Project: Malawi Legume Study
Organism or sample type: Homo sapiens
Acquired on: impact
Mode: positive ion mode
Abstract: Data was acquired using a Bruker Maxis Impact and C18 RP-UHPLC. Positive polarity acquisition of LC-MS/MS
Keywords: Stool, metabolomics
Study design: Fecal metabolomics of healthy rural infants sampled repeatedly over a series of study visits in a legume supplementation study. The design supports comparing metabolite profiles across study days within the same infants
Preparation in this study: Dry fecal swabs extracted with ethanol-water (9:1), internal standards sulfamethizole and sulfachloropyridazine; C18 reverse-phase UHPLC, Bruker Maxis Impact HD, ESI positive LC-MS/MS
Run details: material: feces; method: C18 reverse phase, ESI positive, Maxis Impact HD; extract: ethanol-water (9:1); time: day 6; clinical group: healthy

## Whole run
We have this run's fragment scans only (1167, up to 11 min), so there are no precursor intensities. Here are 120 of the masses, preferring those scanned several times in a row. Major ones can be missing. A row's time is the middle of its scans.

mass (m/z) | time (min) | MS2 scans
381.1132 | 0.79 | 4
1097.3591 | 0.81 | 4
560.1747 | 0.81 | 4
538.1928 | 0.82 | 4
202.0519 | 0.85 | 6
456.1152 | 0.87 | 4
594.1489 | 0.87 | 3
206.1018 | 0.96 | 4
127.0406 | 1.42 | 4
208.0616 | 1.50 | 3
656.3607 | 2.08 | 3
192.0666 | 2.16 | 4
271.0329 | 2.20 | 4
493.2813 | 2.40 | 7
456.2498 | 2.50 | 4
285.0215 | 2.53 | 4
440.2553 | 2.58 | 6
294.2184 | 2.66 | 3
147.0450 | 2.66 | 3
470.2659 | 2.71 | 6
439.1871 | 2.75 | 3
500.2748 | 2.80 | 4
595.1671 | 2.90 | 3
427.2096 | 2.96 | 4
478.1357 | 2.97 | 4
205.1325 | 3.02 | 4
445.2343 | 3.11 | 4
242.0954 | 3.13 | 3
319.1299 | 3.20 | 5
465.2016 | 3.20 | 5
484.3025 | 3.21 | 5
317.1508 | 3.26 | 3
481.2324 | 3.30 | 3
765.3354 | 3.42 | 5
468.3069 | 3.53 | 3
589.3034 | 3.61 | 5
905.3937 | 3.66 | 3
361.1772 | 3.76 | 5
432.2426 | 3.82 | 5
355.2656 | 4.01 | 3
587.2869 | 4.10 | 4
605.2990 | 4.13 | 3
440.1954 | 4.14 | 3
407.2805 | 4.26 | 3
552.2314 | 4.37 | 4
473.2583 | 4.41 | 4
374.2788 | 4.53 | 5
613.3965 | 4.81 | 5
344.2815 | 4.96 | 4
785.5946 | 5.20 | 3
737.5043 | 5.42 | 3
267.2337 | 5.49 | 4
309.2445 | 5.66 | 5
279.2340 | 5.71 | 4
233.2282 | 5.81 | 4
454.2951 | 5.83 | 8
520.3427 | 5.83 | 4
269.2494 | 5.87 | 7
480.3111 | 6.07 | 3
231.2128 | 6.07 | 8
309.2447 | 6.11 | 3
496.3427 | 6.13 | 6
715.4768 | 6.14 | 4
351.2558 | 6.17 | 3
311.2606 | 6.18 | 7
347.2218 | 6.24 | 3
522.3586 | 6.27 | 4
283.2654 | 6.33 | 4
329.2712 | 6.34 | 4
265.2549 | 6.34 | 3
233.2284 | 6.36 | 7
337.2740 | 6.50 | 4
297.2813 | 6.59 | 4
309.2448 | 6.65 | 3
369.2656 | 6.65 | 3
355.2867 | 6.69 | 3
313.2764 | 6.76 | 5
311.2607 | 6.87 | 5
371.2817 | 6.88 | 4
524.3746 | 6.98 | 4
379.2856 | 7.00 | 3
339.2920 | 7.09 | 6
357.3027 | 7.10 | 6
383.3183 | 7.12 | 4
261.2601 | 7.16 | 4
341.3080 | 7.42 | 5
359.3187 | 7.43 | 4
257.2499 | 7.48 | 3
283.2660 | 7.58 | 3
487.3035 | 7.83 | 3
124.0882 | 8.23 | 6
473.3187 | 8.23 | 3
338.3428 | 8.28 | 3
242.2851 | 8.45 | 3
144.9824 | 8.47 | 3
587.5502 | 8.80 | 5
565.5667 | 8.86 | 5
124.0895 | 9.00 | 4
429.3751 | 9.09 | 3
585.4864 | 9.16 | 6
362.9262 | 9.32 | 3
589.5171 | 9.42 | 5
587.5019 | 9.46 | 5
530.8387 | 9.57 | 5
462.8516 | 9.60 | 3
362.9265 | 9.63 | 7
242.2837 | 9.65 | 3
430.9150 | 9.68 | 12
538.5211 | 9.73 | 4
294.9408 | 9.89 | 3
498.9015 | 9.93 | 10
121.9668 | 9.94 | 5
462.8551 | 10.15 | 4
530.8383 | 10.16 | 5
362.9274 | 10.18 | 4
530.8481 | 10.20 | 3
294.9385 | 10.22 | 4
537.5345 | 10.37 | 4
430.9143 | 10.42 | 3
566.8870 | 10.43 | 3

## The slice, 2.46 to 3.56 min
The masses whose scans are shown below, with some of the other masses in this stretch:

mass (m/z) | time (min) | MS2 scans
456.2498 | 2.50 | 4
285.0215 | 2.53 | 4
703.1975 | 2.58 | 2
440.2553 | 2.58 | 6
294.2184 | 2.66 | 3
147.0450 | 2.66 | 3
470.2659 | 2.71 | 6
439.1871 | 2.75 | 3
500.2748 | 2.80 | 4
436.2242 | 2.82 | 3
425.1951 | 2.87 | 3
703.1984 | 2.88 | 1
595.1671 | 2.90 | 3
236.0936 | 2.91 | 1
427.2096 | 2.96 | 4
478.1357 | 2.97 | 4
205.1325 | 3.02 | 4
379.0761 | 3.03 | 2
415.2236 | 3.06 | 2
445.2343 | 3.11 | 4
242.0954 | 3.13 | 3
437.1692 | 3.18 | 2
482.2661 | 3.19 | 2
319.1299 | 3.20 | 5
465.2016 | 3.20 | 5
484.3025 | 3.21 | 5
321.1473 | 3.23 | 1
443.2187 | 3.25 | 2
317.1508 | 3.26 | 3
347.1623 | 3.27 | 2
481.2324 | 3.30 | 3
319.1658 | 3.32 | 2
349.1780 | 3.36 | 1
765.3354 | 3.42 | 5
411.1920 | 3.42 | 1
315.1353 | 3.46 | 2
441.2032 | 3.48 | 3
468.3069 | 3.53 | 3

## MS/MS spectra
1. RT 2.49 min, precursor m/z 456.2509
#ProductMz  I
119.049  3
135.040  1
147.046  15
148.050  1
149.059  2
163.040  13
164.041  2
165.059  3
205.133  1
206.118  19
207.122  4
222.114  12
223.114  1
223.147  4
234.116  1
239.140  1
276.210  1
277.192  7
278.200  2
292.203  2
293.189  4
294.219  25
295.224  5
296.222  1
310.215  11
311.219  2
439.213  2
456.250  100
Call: C25H34N3O5+; most likely C25H33N3O5 as [M+H]+. No structure assigned.

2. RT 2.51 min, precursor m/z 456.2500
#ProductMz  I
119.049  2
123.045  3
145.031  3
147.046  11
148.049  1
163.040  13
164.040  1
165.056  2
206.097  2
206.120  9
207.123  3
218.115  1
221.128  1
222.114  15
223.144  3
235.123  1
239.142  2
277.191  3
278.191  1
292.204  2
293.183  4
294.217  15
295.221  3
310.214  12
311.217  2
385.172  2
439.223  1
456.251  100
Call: C25H34N3O5+; most likely C25H33N3O5 as [M+H]+. No structure assigned.

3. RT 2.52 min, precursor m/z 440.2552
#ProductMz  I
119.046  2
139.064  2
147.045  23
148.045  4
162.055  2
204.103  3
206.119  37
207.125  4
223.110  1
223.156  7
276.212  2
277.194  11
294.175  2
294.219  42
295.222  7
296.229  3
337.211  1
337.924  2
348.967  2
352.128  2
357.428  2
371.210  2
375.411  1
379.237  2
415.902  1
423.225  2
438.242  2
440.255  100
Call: C25H34N3O4+; most likely C25H33N3O4 as [M+H]+. No structure assigned. Likely class: Cinnamic acids and derivatives.
Possible structures for C25H33N3O4 [M+H]+ (probability):
- NCCCCN(CCCNC(=O)CCc1ccc(O)cc1)C(=O)C=Cc1ccc(O)cc1 (in silico), p=13%
- O=C(C=Cc1ccc(O)cc1)NCCCCNCCCNC(=O)CCc1ccc(O)cc1 (in silico), p=9%
- other, p=78%

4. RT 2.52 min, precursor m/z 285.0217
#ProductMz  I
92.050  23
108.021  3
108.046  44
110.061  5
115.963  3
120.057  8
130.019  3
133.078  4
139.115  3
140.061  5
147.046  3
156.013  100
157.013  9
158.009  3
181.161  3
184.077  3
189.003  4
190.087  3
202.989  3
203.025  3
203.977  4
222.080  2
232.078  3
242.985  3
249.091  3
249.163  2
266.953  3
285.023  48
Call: Fragments: 156.013 C6H6NO2S+, 108.046 C6H6NO+. Formula C10H9ClN4O2S, ion [M+H]+. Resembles Sulfachloropyridazine (Nc1ccc(S(=O)(=O)Nc2ccc(Cl)nn2)cc1) but not peak for peak; possibly an isomer. Alternative with the same formula: Sulfaclozine (Nc1ccc(S(=O)(=O)Nc2cncc(Cl)n2)cc1). (Benzene and substituted derivatives)

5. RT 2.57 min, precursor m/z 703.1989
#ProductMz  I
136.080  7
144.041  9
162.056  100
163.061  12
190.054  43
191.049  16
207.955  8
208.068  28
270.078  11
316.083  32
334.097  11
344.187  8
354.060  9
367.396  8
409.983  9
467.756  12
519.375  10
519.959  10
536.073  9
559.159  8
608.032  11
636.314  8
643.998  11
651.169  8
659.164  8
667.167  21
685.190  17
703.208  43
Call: Fragment formulas: 685.190 C29H27F2N8O10+, 659.164 C28H25F2N6O11+, 144.041 C4H6N3O3+. Formula only (level 4): C29H28F2N8O11, [M+H]+.

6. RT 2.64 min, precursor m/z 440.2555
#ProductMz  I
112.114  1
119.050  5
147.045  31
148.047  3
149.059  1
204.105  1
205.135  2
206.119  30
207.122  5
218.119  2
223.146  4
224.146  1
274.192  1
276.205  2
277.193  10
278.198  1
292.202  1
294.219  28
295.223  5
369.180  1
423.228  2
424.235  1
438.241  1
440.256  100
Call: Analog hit: Dicoumaroyl Spermidine | O=C(C=Cc1ccc(O)cc1)NCCCCNCCCNC(=O)C=Cc1ccc(O)cc1 | [M+H]+ | delta +2.0157 | +H2. So [M+H]+ of C25H33N3O4. Most simply two more hydrogens (a reduced form), position undetermined. The link is tentative.

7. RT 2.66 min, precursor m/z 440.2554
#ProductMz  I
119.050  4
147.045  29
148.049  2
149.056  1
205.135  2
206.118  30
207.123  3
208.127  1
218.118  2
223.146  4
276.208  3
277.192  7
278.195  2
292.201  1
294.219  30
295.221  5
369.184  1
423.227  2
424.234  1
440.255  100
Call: Assigned product ions: 294.219 C16H28N3O2+, 277.192 C16H25N2O2+, 223.146 C12H19N2O2+, 206.118 C12H16NO2+, 147.045 C9H7O2+, 119.050 C8H7O+. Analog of Dicoumaroyl Spermidine (O=C(C=Cc1ccc(O)cc1)NCCCCNCCCNC(=O)C=Cc1ccc(O)cc1); mass difference +2.0157, +H2. Likely C25H33N3O4, observed as [M+H]+. Suggests two more hydrogens (a reduced form). The formula is firmer than the structure.

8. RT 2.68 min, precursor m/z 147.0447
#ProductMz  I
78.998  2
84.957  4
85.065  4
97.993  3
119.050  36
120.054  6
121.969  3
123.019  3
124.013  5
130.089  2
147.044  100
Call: Composition C9H7O2+; not identified further.

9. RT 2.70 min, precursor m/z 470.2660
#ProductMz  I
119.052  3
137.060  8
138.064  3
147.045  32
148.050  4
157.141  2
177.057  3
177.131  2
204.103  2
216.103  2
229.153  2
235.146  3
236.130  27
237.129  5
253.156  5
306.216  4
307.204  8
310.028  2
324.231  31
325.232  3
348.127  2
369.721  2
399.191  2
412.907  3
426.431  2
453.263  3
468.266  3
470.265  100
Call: C26H36N3O5+; most likely C26H35N3O5 as [M+H]+. No structure assigned.

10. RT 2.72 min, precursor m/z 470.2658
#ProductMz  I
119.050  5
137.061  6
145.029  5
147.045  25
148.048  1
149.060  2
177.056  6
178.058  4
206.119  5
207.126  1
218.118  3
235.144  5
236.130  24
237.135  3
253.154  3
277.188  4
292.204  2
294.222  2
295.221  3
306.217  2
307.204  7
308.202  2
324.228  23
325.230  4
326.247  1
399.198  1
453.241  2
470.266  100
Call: Assigned ions: 324.228 C17H30N3O3+, 236.130 C13H18NO3+, 147.045 C9H7O2+. C26H36N3O5+; most likely C26H35N3O5 as [M+H]+. No structure assigned.

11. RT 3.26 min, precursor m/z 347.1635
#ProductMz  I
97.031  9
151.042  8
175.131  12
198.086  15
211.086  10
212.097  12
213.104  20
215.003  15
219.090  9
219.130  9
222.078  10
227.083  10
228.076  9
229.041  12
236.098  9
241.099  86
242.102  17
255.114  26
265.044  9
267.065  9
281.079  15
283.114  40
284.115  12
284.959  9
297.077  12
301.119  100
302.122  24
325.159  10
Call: Ion formula probably C18H23N2O5+. This scan alone may not settle the call.

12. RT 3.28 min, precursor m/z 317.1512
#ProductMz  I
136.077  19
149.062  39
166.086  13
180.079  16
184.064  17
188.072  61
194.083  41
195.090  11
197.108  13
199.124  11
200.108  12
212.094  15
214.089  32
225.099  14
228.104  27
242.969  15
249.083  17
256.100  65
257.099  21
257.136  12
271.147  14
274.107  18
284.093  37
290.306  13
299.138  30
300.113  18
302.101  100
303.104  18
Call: Precursor loses CH2O2 to 271.147. Fragment formulas: 256.100 C15H14NO3+, 194.083 C10H12NO3+, 188.072 C11H10NO2+, 149.062 C9H9O2+. C17H21N2O4+; most likely C17H20N2O4 as [M+H]+. No structure assigned.

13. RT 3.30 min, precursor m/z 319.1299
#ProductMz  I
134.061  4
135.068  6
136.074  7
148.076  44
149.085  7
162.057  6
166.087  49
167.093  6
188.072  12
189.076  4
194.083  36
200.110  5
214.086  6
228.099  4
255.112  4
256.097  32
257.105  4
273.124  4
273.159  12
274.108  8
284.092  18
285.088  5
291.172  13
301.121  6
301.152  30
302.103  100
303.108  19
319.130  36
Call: Precursor loses NH3 to 302.103, H2O + NH3 to 284.092. Assigned ions: 302.103 C16H16NO5+, 166.087 C9H12NO2+, 148.076 C9H10NO+. Ion formula probably C16H19N2O5+.

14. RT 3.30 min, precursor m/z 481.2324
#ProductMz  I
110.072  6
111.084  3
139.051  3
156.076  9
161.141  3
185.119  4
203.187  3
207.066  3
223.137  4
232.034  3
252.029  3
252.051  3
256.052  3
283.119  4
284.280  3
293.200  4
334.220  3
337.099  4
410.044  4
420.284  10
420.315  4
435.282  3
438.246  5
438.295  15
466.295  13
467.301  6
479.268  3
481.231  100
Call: Ion formula probably C25H34N2NaO6+. Another ion of the same compound would help confirm this.

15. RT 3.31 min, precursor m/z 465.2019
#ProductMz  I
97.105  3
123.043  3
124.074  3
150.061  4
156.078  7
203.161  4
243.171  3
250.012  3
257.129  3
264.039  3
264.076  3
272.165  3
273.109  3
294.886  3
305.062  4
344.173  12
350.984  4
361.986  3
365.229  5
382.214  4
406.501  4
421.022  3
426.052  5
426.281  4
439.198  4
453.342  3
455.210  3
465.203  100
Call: Composition C24H30N2NaO6+; not identified further. Another ion of the same compound would help confirm this.

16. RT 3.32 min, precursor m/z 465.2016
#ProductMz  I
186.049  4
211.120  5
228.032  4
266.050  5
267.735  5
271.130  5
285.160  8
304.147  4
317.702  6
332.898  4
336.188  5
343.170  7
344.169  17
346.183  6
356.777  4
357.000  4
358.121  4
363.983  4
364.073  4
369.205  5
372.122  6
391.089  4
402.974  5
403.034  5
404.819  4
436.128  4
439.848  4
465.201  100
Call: Ion formula probably C24H30N2NaO6+. Another ion of the same compound would help confirm this.

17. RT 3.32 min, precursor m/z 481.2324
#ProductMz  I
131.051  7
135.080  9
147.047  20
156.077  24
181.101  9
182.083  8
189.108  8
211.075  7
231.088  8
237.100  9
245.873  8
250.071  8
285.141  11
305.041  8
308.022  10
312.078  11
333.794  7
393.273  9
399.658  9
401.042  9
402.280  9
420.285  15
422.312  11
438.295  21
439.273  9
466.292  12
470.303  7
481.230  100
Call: Ion formula probably C25H34N2NaO6+. Another ion of the same compound would help confirm this.

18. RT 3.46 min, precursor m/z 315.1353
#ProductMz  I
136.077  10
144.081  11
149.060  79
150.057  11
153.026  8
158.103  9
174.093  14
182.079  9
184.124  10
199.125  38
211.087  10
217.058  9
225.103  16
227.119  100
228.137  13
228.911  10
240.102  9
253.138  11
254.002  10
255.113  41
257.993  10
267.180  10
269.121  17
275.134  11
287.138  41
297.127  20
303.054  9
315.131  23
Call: Precursor loses H2O to 297.127, C2H4O2 to 255.113. Fragment formulas: 255.113 C15H15N2O2+, 227.119 C14H15N2O+, 199.125 C13H15N2+, 149.060 C9H9O2+. C17H19N2O4+; most likely C17H18N2O4 as [M+H]+. No structure assigned.
Possible structures for C17H18N2O4 [M+H]+ (probability):
- C=CC1=C(C)C(=O)NC1=Cc1[nH]c(C=O)c(CCC(=O)O)c1C, p=18%
- C=CC1=C(C)C(=Cc2[nH]c(C=O)c(CCC(=O)O)c2C)NC1=O, p=10%
- O=C(O)CC(NC(=O)c1noc2c1CCCC2)c1ccccc1, p=3%
- other, p=69%

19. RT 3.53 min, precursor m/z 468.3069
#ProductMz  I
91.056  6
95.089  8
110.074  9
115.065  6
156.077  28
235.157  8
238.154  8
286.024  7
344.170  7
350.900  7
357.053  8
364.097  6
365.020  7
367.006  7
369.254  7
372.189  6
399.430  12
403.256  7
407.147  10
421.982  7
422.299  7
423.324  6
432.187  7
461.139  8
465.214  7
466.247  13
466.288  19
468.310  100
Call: Small ions: 91.056 C7H7+.

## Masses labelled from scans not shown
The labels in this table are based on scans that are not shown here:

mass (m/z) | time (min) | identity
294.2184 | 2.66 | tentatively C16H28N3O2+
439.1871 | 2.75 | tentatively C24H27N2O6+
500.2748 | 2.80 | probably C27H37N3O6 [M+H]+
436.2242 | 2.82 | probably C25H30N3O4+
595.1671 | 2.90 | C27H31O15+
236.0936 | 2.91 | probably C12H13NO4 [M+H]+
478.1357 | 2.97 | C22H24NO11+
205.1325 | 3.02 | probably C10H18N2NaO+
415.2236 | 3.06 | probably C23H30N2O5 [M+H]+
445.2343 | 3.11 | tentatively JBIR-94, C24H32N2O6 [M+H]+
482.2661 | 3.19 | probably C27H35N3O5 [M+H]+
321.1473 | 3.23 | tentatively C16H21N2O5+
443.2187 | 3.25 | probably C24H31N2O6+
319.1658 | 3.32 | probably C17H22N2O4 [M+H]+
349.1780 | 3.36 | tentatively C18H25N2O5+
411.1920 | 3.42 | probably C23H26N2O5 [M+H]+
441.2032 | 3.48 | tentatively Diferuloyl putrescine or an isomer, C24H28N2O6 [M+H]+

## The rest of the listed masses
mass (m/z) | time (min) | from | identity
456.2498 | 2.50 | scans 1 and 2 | probably C25H33N3O5 [M+H]+
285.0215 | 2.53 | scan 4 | tentatively Sulfachloropyridazine or an isomer, C10H9ClN4O2S [M+H]+, often an added standard
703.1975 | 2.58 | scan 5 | probably C29H28F2N8O11 [M+H]+
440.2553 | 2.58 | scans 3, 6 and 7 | probably C25H33N3O4 [M+H]+
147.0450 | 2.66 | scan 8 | C9H7O2+
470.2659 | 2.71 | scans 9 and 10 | probably C26H35N3O5 [M+H]+
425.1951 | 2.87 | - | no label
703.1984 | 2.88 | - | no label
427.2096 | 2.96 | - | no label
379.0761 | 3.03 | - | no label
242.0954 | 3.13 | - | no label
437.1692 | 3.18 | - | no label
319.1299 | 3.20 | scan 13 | tentatively C16H19N2O5+
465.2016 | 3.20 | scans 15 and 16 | probably C24H30N2NaO6+
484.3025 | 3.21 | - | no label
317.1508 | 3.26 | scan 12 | probably C17H20N2O4 [M+H]+
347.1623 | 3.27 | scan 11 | tentatively C18H23N2O5+
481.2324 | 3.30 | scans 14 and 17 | tentatively C25H34N2NaO6+
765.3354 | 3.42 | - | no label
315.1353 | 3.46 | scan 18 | probably C17H18N2O4 [M+H]+
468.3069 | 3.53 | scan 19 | no label